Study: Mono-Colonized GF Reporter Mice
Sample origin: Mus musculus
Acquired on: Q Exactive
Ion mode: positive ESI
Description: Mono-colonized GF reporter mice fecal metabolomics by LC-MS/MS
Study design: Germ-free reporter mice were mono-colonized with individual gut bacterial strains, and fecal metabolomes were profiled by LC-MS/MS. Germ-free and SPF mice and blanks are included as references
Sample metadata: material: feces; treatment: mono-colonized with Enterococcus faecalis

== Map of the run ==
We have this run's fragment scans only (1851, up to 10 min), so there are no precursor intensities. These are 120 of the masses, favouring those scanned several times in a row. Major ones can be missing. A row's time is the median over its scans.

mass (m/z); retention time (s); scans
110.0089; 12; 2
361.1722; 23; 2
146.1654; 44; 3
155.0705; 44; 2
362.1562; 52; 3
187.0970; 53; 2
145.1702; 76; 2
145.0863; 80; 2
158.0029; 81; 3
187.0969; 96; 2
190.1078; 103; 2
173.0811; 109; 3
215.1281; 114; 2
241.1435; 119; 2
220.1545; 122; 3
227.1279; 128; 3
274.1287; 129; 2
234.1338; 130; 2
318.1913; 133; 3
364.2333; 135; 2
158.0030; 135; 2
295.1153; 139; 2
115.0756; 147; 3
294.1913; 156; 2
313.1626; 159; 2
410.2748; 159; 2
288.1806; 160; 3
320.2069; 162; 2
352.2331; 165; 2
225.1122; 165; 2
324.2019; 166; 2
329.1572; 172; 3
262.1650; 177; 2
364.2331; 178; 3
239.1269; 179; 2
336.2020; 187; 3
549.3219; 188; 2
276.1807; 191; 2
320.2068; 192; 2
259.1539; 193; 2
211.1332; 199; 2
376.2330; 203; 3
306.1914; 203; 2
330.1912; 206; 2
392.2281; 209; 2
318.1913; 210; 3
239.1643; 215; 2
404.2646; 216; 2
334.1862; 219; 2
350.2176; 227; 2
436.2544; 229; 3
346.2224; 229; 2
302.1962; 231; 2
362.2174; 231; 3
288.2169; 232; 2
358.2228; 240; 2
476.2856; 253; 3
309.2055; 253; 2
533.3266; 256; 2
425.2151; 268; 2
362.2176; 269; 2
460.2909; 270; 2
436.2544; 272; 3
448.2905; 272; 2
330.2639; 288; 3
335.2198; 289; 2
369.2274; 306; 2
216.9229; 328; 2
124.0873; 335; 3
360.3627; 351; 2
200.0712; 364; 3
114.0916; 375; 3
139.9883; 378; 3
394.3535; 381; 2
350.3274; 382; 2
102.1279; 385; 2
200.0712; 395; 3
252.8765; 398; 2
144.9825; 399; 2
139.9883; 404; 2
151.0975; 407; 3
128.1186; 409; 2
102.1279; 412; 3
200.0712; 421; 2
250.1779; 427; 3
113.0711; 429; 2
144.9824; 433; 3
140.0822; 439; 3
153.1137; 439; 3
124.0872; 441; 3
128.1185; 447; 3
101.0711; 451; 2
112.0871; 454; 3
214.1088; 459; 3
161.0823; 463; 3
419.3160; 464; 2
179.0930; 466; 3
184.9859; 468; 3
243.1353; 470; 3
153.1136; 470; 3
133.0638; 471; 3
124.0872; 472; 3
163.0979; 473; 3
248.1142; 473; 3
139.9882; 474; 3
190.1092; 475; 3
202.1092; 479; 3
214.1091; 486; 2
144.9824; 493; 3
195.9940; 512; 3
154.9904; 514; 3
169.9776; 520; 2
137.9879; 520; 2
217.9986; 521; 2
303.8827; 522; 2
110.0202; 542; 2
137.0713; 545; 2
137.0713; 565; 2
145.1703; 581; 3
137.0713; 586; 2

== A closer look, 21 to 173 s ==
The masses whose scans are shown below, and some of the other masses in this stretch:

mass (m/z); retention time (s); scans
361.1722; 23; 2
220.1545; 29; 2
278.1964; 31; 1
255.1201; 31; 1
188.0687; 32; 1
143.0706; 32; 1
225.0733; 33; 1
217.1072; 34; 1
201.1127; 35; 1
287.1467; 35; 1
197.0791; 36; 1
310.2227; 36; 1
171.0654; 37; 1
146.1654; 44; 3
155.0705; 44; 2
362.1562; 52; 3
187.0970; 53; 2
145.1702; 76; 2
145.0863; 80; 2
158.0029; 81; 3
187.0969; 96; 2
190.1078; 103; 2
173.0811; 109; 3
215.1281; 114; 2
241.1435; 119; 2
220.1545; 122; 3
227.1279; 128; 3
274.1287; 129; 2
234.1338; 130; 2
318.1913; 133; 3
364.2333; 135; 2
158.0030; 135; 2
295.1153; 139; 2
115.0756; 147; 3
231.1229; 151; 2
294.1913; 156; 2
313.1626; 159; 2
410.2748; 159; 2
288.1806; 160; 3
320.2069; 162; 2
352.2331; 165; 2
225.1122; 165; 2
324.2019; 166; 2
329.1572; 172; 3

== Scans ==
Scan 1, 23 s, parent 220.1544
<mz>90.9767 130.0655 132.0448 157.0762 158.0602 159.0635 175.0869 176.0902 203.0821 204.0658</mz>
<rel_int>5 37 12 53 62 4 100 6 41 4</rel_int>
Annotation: Ion formula C10H22NO4+; adduct and structure open. A better scan would help confirm this. Much of the strong signal is not assigned to this ion.

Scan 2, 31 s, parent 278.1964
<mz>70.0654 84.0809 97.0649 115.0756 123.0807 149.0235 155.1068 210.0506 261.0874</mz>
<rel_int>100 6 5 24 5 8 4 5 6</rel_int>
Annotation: Ranked ion formulas (unconfirmed): C13H28NO5+ 0.54. Under C13H28NO5+: assigned ions: 115.0756 C6H11O2+, 97.0649 C6H9O+. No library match.

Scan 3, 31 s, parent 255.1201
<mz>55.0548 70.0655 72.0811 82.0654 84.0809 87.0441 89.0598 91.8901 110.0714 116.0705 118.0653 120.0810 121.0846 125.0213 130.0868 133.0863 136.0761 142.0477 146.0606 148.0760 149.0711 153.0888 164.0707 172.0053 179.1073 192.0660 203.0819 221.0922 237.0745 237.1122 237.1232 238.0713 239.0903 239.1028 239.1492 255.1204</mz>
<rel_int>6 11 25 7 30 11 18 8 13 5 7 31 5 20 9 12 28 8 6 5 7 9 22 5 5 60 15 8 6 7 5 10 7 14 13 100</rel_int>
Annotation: Fragments with one fitting formula: 136.0761 C8H10NO+, 133.0863 C6H13O3+, 120.0810 C8H10N+, 118.0653 C8H8N+, 116.0705 C5H10NO2+, 110.0714 C5H8N3+, 89.0598 C4H9O2+, 87.0441 C4H7O2+, 84.0809 C5H10N+, 82.0654 C5H8N+, 72.0811 C4H10N+, 70.0655 C4H8N+, 55.0548 C4H7+. No confident formula. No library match.

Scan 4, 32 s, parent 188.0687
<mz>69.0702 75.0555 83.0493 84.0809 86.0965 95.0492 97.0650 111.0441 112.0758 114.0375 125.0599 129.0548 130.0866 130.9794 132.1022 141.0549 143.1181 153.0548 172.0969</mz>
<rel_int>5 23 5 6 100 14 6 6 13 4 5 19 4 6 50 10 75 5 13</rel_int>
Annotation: Fragments with one fitting formula: 141.0549 C7H9O3+, 129.0548 C6H9O3+, 125.0599 C7H9O2+, 112.0758 C6H10NO+, 111.0441 C6H7O2+, 97.0650 C6H9O+, 95.0492 C6H7O+, 84.0809 C5H10N+, 83.0493 C5H7O+, 75.0555 C2H7N2O+. No confident formula. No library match.

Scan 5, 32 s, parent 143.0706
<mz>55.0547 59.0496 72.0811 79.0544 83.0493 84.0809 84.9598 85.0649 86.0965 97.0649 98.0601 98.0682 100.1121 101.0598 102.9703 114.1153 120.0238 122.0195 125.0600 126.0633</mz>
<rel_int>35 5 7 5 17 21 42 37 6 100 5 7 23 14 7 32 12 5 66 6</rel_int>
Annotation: Neutral losses: H2O to 125.0600, C2H2O to 101.0598, CH2O2 to 97.0649, C2H4O2 to 83.0493. Fragments with one fitting formula: 125.0600 C7H9O2+, 101.0598 C5H9O2+, 98.0601 C5H8NO+, 97.0649 C6H9O+, 85.0649 C5H9O+, 83.0493 C5H7O+, 59.0496 C3H7O+, 55.0547 C4H7+. No confident formula. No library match.

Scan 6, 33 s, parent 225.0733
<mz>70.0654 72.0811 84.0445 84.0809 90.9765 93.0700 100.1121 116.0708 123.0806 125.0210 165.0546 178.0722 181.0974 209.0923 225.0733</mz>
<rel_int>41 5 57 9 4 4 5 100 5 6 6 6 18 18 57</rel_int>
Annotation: Fragments with one fitting formula: 116.0708 C5H10NO2+, 84.0445 C4H6NO+, 72.0811 C4H10N+, 70.0654 C4H8N+. Ranked ion formulas (unconfirmed): C7H17N2O2S2+ 0.19. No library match.

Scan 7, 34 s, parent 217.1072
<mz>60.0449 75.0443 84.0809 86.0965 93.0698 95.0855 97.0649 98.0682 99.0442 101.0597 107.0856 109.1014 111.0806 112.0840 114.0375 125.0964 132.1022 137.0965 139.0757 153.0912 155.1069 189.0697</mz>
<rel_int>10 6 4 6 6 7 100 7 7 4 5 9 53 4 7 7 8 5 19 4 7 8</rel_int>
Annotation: Ion C10H17O5+, likely [M+H]+ of C10H16O5; structure open. Confidence 0.87.
Peak formulas, by exact mass:
- 155.1069: C9H15O2+
- 153.0912: C9H13O2+
- 139.0757: C8H11O2+
- 137.0965: C9H13O+
- 125.0964: C8H13O+
- 111.0806: C7H11O+
- 109.1014: C8H13+
- 107.0856: C8H11+
- 101.0597: C5H9O2+
- 99.0442: C5H7O2+
- 97.0649: C6H9O+
- 95.0855: C7H11+
- 93.0698: C7H9+
- 75.0443: C3H7O2+

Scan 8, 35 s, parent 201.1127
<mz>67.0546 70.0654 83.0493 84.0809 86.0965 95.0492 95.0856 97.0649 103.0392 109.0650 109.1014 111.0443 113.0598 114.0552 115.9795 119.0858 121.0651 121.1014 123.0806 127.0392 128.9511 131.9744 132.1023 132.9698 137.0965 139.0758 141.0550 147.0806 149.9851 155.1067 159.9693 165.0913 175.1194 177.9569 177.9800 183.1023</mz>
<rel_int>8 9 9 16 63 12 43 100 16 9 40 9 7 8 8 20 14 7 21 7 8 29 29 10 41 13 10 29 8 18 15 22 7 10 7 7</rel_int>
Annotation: Neutral losses: 2 H2O to 165.0913, CH2O2 to 155.1067, 3 H2O to 147.0806, CH2O2 + H2O to 137.0965. Fragments with one fitting formula: 141.0550 C7H9O3+, 137.0965 C9H13O+, 132.1023 C6H14NO2+, 127.0392 C6H7O3+, 113.0598 C6H9O2+, 111.0443 C6H7O2+, 109.1014 C8H13+, 109.0650 C7H9O+, 103.0392 C4H7O3+, 97.0649 C6H9O+, 95.0856 C7H11+, 95.0492 C6H7O+, 84.0809 C5H10N+, 83.0493 C5H7O+, 70.0654 C4H8N+, 67.0546 C5H7+. No confident formula. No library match.

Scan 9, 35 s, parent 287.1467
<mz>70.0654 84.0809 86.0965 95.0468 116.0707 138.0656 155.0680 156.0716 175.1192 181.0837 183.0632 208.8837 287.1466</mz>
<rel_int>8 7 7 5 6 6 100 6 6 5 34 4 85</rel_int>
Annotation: Fragments with one fitting formula: 116.0707 C5H10NO2+, 86.0965 C5H12N+, 84.0809 C5H10N+, 70.0654 C4H8N+. No confident formula. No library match.

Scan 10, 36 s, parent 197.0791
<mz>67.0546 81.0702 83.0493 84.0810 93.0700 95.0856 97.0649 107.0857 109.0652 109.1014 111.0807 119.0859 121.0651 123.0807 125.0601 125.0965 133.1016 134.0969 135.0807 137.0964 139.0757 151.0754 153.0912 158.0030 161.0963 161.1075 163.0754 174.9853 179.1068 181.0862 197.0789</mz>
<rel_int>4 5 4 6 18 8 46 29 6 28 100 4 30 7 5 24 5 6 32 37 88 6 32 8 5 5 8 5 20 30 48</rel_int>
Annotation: Tentative composition C8H14NaO4+. The call may need more than this one scan. Confidence 0.72.
Peak formulas, by exact mass:
- 197.0789: C8H14NaO4+ precursor
- 139.0757: C8H11O2+
- 125.0601: C7H9O2+
- 121.0651: C8H9O+
- 111.0807: C7H11O+
- 109.0652: C7H9O+
- 97.0649: C6H9O+
- 95.0856: C7H11+
- 93.0700: C7H9+
- 83.0493: C5H7O+
- 81.0702: C6H9+
- 67.0546: C5H7+

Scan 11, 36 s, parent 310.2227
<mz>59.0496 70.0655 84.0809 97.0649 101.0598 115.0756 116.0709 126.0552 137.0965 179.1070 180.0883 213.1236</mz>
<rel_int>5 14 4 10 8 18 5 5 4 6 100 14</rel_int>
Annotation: Tentative composition C14H32NO6+. A better scan would help confirm this.

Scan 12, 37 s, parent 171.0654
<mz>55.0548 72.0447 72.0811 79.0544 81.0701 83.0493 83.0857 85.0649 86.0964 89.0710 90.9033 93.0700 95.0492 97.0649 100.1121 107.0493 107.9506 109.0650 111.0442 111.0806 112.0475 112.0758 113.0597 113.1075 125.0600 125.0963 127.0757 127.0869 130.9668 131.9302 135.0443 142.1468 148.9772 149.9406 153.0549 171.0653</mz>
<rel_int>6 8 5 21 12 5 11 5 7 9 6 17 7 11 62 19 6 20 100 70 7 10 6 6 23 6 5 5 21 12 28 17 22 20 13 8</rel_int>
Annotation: Ion C8H11O4+, likely [M+H]+ of C8H10O4; structure open. Confidence 0.84.
Peak formulas, by exact mass:
- 171.0653: C8H11O4+ precursor
- 153.0549: C8H9O3+
- 135.0443: C8H7O2+
- 127.0757: C7H11O2+
- 125.0600: C7H9O2+
- 113.0597: C6H9O2+
- 111.0442: C6H7O2+
- 109.0650: C7H9O+
- 107.0493: C7H7O+
- 97.0649: C6H9O+
- 95.0492: C6H7O+
- 93.0700: C7H9+
- 85.0649: C5H9O+
- 83.0857: C6H11+
- 83.0493: C5H7O+
- 81.0701: C6H9+
- 79.0544: C6H7+
- 55.0548: C4H7+
Candidates for C8H10O4 [M+H]+, with the chance of each:
- 3,4-dihydroxyphenylglycol, OCC(O)c1ccc(O)c(O)c1, p=0.07
- 1,6-Dihydroxy-4-methylcyclohexa-2,4-diene-1-carboxylic acid, CC1=CC(O)C(O)(C(=O)O)C=C1, p=0.04
- none of these, p=0.89

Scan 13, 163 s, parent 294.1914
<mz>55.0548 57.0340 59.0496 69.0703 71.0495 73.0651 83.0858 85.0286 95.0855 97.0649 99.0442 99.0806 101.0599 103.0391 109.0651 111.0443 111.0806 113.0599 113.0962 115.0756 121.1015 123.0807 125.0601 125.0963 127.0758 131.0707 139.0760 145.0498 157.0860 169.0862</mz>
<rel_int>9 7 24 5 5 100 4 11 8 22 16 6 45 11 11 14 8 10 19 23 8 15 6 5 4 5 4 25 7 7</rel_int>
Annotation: Ion C13H28NO6+, likely [M+NH4]+ of C13H24O6; structure open. Confidence 0.83.
Peak formulas, by exact mass:
- 157.0860: C8H13O3+
- 145.0498: C6H9O4+
- 139.0760: C8H11O2+
- 131.0707: C6H11O3+
- 127.0758: C7H11O2+
- 125.0963: C8H13O+
- 125.0601: C7H9O2+
- 115.0756: C6H11O2+
- 113.0962: C7H13O+
- 113.0599: C6H9O2+
- 111.0806: C7H11O+
- 111.0443: C6H7O2+
- 109.0651: C7H9O+
- 103.0391: C4H7O3+
- 101.0599: C5H9O2+
- 99.0806: C6H11O+
- 99.0442: C5H7O2+
- 97.0649: C6H9O+
- 95.0855: C7H11+
- 85.0286: C4H5O2+
- 83.0858: C6H11+
- 73.0651: C4H9O+
- 71.0495: C4H7O+
- 69.0703: C5H9+
- 59.0496: C3H7O+
- 57.0340: C3H5O+
- 55.0548: C4H7+

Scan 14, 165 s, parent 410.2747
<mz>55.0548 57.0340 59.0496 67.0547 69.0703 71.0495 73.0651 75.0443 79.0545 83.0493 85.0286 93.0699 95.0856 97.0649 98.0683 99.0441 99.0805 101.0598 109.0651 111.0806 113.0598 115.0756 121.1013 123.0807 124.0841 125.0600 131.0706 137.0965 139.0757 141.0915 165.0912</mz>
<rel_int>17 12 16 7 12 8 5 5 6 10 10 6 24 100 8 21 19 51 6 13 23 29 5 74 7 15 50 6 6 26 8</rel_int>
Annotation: Ion C19H40NO8+, likely [M+NH4]+ of C19H36O8; structure open. Confidence 0.82.
Peak formulas, by exact mass:
- 165.0912: C10H13O2+
- 141.0915: C8H13O2+
- 139.0757: C8H11O2+
- 137.0965: C9H13O+
- 131.0706: C6H11O3+
- 125.0600: C7H9O2+
- 115.0756: C6H11O2+
- 113.0598: C6H9O2+
- 111.0806: C7H11O+
- 109.0651: C7H9O+
- 101.0598: C5H9O2+
- 99.0805: C6H11O+
- 99.0441: C5H7O2+
- 97.0649: C6H9O+
- 95.0856: C7H11+
- 93.0699: C7H9+
- 85.0286: C4H5O2+
- 83.0493: C5H7O+
- 79.0545: C6H7+
- 75.0443: C3H7O2+
- 73.0651: C4H9O+
- 71.0495: C4H7O+
- 69.0703: C5H9+
- 67.0547: C5H7+
- 59.0496: C3H7O+
- 57.0340: C3H5O+
- 55.0548: C4H7+

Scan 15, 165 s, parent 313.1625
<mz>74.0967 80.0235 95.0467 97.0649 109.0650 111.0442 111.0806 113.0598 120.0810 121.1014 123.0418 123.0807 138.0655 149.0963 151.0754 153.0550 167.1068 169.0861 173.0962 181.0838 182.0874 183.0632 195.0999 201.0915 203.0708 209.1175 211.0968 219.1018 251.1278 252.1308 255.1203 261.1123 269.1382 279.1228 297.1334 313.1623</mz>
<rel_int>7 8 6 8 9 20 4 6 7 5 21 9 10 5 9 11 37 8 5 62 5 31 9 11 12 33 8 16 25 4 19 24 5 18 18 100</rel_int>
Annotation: Fragments with one fitting formula: 149.0963 C10H13O+, 120.0810 C8H10N+, 113.0598 C6H9O2+, 111.0806 C7H11O+, 111.0442 C6H7O2+, 109.0650 C7H9O+, 97.0649 C6H9O+, 74.0967 C4H12N+. No confident formula. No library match.

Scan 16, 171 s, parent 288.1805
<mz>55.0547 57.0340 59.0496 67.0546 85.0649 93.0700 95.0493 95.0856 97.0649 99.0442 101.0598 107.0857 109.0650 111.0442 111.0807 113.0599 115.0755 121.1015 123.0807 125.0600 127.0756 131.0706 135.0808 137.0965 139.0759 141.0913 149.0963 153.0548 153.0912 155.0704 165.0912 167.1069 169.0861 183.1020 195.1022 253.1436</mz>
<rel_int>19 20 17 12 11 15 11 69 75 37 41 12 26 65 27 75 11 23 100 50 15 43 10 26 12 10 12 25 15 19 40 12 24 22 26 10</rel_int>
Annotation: Ion C14H26NO5+, likely [M+NH4]+ of C14H22O5; structure open. Confidence 0.78.
Peak formulas, by exact mass:
- 253.1436: C14H21O4+
- 195.1022: C11H15O3+
- 183.1020: C10H15O3+
- 169.0861: C9H13O3+
- 167.1069: C10H15O2+
- 155.0704: C8H11O3+
- 153.0912: C9H13O2+
- 153.0548: C8H9O3+
- 149.0963: C10H13O+
- 141.0913: C8H13O2+
- 139.0759: C8H11O2+
- 137.0965: C9H13O+
- 135.0808: C9H11O+
- 131.0706: C6H11O3+
- 127.0756: C7H11O2+
- 125.0600: C7H9O2+
- 115.0755: C6H11O2+
- 113.0599: C6H9O2+
- 111.0807: C7H11O+
- 111.0442: C6H7O2+
- 109.0650: C7H9O+
- 107.0857: C8H11+
- 101.0598: C5H9O2+
- 99.0442: C5H7O2+
- 97.0649: C6H9O+
- 95.0856: C7H11+
- 95.0493: C6H7O+
- 93.0700: C7H9+
- 85.0649: C5H9O+
- 67.0546: C5H7+
- 59.0496: C3H7O+
- 57.0340: C3H5O+
- 55.0547: C4H7+

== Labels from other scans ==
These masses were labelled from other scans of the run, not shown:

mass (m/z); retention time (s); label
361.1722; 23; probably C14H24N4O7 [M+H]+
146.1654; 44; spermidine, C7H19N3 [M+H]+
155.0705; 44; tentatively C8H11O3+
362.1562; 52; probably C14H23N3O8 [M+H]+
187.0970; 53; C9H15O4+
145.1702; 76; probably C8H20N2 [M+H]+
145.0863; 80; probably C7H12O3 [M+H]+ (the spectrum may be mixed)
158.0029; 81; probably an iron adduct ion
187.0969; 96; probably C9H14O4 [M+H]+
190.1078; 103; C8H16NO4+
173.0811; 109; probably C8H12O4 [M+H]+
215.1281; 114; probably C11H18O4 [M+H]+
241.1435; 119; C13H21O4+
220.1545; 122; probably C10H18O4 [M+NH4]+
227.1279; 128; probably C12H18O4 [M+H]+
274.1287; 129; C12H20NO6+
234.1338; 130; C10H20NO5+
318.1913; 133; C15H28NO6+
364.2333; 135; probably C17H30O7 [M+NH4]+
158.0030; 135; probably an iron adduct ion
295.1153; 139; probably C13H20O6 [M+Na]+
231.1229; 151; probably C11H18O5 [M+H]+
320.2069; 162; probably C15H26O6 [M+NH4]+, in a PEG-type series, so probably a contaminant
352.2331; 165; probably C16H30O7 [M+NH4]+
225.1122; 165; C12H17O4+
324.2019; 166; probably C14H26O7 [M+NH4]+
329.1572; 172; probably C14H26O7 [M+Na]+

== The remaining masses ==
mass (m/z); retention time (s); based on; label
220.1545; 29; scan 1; probably C10H22NO4+ (the spectrum may be mixed)
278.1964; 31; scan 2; not assigned
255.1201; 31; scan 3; not assigned
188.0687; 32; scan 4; not assigned
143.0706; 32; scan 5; not assigned
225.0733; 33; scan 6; not assigned
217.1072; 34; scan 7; probably C10H16O5 [M+H]+
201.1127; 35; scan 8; not assigned
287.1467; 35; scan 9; not assigned
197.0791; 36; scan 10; tentatively C8H14NaO4+
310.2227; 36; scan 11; tentatively C14H32NO6+
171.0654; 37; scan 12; probably C8H10O4 [M+H]+
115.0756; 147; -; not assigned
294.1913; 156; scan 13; probably C13H24O6 [M+NH4]+
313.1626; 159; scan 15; not assigned
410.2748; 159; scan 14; probably C19H36O8 [M+NH4]+
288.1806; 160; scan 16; probably C14H22O5 [M+NH4]+